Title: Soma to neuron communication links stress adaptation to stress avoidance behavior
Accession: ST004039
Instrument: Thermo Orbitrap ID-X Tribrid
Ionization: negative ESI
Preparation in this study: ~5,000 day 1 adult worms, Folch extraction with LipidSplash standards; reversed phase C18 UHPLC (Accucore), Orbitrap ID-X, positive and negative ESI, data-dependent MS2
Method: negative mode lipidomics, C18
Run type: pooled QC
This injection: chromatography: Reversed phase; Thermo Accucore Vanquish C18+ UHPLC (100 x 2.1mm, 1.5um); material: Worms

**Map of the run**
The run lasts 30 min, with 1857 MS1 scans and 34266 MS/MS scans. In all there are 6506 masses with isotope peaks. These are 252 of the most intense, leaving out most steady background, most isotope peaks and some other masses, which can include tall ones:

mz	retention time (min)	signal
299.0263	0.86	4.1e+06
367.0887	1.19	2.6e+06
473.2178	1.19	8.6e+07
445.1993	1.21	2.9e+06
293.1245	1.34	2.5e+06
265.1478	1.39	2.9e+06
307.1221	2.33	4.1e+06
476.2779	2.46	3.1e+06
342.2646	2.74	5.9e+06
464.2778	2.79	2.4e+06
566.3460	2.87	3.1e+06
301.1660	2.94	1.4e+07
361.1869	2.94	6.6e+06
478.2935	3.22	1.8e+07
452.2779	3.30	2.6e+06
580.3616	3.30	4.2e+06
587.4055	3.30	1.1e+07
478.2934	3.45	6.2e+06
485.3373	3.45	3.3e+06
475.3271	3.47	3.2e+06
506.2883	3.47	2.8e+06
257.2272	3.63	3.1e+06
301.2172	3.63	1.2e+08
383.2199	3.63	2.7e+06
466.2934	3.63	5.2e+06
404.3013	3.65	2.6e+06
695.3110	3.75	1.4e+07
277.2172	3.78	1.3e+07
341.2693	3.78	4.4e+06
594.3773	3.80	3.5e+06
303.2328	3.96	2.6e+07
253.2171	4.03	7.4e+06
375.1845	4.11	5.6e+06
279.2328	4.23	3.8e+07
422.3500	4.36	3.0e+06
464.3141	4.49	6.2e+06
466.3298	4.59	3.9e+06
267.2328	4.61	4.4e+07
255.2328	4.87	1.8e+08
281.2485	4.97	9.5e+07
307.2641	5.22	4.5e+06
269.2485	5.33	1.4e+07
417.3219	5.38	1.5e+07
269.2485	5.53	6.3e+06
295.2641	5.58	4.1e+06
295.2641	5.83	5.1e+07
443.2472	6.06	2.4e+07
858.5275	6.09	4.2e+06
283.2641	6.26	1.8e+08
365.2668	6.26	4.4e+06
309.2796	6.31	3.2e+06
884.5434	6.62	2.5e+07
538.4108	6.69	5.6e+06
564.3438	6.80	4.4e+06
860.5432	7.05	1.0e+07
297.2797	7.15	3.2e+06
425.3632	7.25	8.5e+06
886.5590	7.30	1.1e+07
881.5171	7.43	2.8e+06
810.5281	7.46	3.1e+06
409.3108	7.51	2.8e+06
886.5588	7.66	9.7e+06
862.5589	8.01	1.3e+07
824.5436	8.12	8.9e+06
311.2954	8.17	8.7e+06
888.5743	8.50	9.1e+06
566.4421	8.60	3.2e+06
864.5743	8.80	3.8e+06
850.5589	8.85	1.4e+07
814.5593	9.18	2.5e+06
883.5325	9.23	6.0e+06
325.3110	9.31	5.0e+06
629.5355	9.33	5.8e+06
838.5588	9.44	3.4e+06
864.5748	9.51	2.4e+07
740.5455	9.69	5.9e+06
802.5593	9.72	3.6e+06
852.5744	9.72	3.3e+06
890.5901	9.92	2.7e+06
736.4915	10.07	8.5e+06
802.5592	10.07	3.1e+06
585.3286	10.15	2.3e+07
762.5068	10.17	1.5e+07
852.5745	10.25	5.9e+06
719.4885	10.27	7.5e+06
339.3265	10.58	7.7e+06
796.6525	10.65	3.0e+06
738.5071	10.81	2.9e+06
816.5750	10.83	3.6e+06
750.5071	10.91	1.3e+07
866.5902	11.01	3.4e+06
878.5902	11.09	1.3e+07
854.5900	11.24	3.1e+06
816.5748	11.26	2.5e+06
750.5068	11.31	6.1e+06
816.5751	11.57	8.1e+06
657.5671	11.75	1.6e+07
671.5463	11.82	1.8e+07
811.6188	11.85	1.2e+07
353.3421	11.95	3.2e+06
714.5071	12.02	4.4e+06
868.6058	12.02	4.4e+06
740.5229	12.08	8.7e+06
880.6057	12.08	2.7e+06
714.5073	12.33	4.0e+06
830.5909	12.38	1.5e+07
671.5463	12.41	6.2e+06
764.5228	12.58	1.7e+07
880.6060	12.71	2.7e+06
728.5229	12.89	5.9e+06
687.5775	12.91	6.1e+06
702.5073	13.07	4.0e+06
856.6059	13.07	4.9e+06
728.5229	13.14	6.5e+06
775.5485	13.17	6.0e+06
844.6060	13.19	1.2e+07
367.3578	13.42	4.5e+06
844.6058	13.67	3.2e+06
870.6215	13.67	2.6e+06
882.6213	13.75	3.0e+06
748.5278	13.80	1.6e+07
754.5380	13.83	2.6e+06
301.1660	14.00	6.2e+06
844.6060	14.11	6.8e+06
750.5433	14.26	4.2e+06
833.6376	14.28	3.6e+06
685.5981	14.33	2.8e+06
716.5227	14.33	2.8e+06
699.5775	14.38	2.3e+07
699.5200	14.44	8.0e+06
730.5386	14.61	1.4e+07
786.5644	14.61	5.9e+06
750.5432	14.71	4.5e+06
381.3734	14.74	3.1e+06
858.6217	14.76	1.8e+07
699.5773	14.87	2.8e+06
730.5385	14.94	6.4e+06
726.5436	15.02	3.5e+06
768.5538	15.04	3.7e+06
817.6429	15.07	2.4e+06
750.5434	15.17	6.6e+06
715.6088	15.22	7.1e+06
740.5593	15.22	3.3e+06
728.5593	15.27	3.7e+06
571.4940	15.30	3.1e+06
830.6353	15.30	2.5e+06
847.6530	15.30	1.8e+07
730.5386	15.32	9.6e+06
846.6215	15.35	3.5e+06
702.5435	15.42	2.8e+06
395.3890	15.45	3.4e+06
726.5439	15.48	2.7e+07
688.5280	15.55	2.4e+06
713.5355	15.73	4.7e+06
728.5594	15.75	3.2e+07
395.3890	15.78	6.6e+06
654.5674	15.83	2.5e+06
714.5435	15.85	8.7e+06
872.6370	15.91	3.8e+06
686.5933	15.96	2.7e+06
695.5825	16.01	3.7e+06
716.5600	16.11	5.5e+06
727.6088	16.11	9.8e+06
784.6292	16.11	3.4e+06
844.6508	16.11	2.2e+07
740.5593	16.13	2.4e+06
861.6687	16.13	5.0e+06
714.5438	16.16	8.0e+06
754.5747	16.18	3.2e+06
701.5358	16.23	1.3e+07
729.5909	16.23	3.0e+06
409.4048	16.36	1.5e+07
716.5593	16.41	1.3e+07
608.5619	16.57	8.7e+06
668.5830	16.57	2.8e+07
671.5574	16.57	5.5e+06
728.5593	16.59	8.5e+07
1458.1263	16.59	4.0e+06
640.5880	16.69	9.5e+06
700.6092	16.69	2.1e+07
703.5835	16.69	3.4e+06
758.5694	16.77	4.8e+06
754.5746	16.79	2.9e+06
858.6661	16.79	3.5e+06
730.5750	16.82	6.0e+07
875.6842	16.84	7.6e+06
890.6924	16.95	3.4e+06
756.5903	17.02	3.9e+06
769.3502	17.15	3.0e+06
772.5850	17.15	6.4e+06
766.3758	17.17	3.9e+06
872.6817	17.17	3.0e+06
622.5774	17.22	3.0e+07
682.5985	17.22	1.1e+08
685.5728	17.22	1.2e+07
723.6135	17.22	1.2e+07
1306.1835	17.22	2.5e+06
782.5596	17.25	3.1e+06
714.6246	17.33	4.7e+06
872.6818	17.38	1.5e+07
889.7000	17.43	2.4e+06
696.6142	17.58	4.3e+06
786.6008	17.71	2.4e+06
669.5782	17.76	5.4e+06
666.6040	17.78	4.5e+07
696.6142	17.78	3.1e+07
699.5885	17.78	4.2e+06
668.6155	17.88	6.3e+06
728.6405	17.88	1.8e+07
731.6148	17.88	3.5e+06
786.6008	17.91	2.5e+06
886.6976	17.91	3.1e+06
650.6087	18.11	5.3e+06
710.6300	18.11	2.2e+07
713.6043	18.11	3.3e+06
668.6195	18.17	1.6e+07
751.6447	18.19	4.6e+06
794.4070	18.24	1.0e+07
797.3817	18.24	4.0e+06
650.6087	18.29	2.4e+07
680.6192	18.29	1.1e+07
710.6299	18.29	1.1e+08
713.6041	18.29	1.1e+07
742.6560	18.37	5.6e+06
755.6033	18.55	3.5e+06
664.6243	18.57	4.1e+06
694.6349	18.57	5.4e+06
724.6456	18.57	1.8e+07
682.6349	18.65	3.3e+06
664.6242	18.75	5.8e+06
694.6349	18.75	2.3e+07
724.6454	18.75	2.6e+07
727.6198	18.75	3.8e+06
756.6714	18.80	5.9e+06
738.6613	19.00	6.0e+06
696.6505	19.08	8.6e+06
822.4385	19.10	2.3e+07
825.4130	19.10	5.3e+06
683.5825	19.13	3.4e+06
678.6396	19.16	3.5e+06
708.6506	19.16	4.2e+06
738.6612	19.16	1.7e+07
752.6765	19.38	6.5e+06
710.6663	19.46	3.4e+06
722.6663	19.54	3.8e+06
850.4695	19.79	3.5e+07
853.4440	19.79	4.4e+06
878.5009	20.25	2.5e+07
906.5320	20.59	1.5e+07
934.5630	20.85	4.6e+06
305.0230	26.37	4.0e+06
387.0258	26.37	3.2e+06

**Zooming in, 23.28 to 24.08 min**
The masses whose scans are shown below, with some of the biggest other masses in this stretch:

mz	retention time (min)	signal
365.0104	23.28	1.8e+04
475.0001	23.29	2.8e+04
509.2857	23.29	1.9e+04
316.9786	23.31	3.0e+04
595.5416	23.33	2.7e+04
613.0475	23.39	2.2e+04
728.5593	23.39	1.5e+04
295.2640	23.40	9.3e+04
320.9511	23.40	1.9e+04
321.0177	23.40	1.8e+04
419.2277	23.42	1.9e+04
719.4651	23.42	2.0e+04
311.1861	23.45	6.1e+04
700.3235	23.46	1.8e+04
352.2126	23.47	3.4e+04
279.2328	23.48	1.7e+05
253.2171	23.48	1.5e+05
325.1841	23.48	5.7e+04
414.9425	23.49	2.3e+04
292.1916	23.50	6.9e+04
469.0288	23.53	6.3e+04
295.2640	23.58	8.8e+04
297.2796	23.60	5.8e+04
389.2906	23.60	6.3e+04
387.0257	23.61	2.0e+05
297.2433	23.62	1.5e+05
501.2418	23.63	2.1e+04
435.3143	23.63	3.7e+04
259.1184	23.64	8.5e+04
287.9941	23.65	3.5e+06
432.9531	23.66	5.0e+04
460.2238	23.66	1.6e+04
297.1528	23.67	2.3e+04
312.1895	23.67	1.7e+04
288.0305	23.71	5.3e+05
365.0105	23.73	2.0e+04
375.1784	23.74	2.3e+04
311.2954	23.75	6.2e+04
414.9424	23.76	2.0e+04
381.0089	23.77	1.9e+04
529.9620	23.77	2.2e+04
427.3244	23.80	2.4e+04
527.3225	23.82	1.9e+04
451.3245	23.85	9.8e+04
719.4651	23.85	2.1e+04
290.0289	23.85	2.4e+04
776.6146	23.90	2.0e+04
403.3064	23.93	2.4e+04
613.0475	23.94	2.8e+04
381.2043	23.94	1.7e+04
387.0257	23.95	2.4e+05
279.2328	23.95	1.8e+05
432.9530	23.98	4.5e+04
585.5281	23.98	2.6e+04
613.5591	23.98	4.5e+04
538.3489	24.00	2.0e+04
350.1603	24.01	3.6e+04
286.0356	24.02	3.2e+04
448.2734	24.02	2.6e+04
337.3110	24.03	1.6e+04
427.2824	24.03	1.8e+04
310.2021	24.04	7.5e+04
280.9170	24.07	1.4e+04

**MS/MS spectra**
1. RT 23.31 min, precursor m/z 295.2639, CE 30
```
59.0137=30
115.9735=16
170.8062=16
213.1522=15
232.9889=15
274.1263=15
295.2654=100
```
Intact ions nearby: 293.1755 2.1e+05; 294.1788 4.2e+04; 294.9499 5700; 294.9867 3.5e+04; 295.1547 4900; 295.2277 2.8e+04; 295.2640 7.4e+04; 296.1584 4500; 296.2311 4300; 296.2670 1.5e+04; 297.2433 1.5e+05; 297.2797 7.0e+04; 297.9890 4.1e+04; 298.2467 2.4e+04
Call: Ion formula probably C19H35O2-. A better scan would help confirm this.

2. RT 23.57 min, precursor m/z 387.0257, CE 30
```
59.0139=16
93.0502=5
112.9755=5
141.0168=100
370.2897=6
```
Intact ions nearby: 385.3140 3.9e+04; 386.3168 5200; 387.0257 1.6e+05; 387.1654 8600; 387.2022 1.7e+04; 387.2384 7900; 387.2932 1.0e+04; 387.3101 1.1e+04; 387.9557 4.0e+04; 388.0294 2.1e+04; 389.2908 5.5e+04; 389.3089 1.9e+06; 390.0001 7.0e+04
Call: Likely salt cluster ion: C10H15O10Na4-. Confidence 0.83.

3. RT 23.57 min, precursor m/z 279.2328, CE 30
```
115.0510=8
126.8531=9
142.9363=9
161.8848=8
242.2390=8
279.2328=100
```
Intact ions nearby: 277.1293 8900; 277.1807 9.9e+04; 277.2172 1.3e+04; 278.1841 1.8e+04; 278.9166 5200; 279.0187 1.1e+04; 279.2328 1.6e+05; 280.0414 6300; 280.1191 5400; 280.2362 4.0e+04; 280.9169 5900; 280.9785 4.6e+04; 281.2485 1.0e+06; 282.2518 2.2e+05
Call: The ion is C18H31O2-. A better scan would help confirm this.

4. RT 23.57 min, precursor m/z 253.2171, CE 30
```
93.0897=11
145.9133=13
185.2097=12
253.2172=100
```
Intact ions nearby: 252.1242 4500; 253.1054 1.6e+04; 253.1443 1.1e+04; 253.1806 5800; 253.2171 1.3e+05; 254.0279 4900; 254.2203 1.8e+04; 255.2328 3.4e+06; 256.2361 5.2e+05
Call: The ion is C16H29O2-. A better scan would help confirm this.

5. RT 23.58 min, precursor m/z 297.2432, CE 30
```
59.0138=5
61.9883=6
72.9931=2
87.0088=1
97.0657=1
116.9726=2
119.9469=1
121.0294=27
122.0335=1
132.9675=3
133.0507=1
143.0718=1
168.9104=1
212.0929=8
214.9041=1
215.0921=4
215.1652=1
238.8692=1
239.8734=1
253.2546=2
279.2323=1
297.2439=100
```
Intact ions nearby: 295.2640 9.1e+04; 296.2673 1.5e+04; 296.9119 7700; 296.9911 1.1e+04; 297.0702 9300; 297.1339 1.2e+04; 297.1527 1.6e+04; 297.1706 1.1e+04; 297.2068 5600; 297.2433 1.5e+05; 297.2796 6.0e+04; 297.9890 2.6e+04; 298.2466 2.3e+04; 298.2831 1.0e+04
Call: The ion is C18H33O3-. The spectrum may be mixed.

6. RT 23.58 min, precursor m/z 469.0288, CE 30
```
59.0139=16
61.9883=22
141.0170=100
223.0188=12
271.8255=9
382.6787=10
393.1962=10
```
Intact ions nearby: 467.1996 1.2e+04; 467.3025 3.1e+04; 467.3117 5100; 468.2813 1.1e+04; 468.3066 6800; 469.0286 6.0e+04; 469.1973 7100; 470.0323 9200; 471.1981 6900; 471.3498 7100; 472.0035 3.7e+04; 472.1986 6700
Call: Likely salt cluster ion: C12H18O12Na5-. Confidence 0.92.

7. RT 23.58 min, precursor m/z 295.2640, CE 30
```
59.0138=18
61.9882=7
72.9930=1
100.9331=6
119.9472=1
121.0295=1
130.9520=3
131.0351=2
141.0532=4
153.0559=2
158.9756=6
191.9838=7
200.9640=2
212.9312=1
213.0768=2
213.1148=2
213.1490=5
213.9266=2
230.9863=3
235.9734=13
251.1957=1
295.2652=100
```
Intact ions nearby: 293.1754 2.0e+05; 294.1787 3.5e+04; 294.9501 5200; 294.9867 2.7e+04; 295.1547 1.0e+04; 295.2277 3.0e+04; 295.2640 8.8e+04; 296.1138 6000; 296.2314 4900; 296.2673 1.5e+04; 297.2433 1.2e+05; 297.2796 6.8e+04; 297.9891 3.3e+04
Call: Ion formula probably C19H35O2-.

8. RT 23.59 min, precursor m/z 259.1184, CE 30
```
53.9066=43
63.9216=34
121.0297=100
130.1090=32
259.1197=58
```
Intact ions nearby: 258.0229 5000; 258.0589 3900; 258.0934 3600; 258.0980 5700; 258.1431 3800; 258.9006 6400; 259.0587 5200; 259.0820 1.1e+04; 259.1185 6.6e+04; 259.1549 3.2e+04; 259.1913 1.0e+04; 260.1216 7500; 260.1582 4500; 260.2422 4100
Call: Ion formula probably C12H19O6-.

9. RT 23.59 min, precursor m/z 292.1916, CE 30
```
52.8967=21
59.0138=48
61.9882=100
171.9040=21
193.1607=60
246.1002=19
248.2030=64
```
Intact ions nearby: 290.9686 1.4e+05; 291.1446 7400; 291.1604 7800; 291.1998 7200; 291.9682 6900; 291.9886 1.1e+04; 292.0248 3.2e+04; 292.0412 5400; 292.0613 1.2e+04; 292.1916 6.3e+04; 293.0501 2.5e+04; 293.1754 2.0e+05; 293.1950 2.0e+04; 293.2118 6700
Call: Ion formula probably C17H26NO3-. This ion alone may not settle the call. Confidence 0.85. The spectrum may be mixed.
Peak formulas, by exact mass: 193.1607 C13H21O-; 59.0138 C2H3O2-

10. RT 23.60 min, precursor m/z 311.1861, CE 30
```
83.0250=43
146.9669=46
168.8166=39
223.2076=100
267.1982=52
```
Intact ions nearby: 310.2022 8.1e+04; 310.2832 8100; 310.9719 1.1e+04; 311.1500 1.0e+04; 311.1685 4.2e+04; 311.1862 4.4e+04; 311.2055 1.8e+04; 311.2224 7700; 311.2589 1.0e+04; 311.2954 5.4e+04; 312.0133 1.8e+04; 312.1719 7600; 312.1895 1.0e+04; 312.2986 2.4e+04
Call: The ion is C17H27O5-. The spectrum may be mixed.

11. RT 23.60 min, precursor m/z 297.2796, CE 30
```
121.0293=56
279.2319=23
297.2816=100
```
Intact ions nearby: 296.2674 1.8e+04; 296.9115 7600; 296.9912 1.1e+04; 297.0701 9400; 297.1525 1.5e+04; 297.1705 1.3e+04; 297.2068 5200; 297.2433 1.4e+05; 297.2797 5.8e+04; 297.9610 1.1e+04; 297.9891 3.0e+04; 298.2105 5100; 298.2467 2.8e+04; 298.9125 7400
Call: Ion formula probably C19H37O2-. A better scan would help confirm this. The spectrum may be mixed.

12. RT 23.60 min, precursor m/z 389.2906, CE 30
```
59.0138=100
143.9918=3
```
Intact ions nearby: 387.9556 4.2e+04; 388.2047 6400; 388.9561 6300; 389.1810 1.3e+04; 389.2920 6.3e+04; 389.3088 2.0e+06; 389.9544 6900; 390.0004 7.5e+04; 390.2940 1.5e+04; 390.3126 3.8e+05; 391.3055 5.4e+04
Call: Ion formula probably C21H41O6-. Confidence 0.87. The spectrum may be mixed.
Peak formulas, by exact mass: 59.0138 C2H3O2-

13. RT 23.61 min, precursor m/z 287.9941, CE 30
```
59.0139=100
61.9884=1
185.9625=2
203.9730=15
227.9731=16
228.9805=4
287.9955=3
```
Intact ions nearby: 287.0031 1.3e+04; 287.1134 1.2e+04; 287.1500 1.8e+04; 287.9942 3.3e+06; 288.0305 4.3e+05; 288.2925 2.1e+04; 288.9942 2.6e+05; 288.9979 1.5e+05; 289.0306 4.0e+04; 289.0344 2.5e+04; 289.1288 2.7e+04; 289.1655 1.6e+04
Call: Mass differences fit C2H4O2 to 227.9731. Formula candidates: C8H8N3O5P2- 0.70. The first would be C8H9N3O5P2 as [M-H]-. Assuming C8H8N3O5P2-: fragments: 227.9731 C6H4N3O3P2-, 203.9730 C4H4N3O3P2-, 59.0139 C2H3O2-.

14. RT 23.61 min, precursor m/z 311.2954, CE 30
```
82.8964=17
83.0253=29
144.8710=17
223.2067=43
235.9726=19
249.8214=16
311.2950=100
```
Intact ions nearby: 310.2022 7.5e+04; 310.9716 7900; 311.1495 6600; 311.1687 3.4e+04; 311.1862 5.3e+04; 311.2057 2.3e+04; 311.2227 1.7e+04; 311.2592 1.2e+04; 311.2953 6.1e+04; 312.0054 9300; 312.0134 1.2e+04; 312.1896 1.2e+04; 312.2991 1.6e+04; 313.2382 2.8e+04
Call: The ion is C20H39O2-. The spectrum may be mixed.

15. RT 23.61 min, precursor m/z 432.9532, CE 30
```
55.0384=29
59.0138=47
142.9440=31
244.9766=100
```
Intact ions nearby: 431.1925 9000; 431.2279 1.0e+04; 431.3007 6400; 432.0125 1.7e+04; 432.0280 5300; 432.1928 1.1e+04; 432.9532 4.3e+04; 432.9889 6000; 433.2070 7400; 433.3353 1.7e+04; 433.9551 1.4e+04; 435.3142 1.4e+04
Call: Reads as inorganic or metal-containing ion. A better scan would help confirm this. Confidence 0.78.

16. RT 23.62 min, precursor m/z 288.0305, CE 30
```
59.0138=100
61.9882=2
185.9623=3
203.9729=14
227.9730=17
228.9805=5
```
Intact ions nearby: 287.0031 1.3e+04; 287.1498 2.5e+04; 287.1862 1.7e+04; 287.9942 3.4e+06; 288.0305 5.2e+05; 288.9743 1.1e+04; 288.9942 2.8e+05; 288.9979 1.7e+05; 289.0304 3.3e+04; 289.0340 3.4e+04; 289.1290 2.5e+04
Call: Formula candidates: C7H15NO7PS- 0.11. The spectrum may be mixed.

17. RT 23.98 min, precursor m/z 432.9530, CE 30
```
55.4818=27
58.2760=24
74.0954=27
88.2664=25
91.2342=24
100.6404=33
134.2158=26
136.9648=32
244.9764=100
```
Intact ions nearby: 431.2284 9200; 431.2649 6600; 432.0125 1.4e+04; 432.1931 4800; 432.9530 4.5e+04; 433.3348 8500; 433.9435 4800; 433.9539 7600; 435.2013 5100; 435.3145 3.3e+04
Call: Reads as inorganic or metal-containing ion. A better scan would help confirm this. Confidence 0.78.

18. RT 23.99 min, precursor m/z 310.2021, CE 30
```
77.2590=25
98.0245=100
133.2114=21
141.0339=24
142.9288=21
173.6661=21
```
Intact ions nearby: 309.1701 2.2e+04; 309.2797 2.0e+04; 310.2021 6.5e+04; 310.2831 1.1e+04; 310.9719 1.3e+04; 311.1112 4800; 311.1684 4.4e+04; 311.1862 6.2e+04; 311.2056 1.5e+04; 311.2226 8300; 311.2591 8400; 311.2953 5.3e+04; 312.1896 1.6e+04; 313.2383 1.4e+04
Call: Ion formula probably C17H28NO4-. Confidence 0.68.
Peak formulas, by exact mass: 98.0245 C4H4NO2-

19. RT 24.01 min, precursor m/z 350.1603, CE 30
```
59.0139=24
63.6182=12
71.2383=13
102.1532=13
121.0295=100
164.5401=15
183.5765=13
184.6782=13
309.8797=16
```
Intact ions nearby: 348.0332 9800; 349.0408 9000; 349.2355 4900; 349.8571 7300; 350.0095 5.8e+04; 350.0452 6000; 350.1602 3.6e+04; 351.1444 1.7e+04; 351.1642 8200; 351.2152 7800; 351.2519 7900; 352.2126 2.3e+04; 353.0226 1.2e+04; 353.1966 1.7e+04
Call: Likely formula C18H25NO6 ([M-H]-, ion C18H24NO6-). Confidence 0.71. The spectrum may be mixed.
Candidates for C17H23NO4 [M+HCOO]-, with the chance of each: tert-butyl 4-(4-formylphenoxy)piperidine-1-carboxylate, CC(C)(C)OC(=O)N1CCC(Oc2ccc(C=O)cc2)CC1 (0.18); none of these (0.82)
Peak formulas, by exact mass: 121.0295 C7H5O2-; 59.0139 C2H3O2-

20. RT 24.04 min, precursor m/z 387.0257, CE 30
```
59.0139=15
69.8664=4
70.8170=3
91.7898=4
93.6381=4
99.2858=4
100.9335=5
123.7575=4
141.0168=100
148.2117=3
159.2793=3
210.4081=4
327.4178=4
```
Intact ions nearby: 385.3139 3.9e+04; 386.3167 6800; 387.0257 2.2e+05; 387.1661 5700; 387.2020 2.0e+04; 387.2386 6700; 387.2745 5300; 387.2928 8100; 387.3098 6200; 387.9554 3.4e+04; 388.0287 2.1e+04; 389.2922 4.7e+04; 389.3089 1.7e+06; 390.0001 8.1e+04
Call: Likely salt cluster ion: C10H15O10Na4-. Confidence 0.89.

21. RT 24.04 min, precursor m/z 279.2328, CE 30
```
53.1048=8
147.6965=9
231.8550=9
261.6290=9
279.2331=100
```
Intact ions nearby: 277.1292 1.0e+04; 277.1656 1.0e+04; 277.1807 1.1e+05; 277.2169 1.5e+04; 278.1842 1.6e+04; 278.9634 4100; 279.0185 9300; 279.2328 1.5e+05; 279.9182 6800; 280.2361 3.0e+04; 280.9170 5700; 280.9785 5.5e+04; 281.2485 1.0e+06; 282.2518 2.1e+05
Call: The ion is C18H31O2-. A better scan would help confirm this.

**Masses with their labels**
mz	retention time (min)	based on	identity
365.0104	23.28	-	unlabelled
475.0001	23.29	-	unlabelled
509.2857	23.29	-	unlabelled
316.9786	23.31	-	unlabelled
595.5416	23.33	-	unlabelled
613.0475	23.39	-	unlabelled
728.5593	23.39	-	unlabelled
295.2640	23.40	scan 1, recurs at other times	tentatively C19H35O2- (perhaps background, or a peak's tail)
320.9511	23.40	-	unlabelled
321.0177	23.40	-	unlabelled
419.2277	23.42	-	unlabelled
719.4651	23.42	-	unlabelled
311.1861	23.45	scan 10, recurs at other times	probably C17H27O5- (the spectrum may be mixed) (perhaps background, or a peak's tail)
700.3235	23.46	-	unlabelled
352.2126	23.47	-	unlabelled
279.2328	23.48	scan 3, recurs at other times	probably C18H31O2- (perhaps background, or a peak's tail)
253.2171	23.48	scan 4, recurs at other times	probably C16H29O2- (perhaps background, or a peak's tail)
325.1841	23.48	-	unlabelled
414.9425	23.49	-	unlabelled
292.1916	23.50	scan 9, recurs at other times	tentatively C17H26NO3- (the spectrum may be mixed) (perhaps background, or a peak's tail)
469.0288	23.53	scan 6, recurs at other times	probably a salt cluster ion (perhaps background, or a peak's tail)
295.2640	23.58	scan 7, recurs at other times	tentatively C19H35O2- (perhaps background, or a peak's tail)
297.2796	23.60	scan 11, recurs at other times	tentatively C19H37O2- (the spectrum may be mixed) (perhaps background, or a peak's tail)
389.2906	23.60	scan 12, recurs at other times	tentatively C21H41O6- (the spectrum may be mixed) (perhaps background, or a peak's tail)
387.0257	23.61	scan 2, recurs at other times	probably a salt cluster ion (perhaps background, or a peak's tail)
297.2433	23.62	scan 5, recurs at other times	probably C18H33O3- (the spectrum may be mixed) (perhaps background, or a peak's tail)
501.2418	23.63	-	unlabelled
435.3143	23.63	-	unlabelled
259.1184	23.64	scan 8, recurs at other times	tentatively C12H19O6- (perhaps background, or a peak's tail)
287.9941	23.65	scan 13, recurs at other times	unlabelled (perhaps background, or a peak's tail)
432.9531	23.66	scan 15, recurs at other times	probably an inorganic or metal-containing ion (perhaps background, or a peak's tail)
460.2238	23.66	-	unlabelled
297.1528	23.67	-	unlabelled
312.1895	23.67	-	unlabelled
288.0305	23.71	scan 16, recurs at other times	unlabelled (perhaps background, or a peak's tail)
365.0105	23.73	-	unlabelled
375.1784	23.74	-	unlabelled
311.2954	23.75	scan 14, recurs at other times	probably C20H39O2- (the spectrum may be mixed) (perhaps background, or a peak's tail)
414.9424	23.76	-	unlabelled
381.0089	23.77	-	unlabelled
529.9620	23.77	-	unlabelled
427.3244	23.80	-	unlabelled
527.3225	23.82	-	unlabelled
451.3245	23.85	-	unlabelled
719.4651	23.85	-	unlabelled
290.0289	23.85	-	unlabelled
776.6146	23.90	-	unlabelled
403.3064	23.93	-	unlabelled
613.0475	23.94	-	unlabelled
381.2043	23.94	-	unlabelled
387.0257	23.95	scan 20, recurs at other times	probably a salt cluster ion (perhaps background, or a peak's tail)
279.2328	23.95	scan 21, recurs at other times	probably C18H31O2- (perhaps background, or a peak's tail)
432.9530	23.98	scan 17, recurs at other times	probably an inorganic or metal-containing ion (perhaps background, or a peak's tail)
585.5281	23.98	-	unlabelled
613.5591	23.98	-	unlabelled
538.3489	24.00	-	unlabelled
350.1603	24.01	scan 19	probably C18H25NO6 [M-H]- (the spectrum may be mixed)
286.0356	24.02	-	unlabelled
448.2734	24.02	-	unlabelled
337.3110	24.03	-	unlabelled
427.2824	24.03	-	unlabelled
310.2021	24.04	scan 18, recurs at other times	tentatively C17H28NO4- (perhaps background, or a peak's tail)
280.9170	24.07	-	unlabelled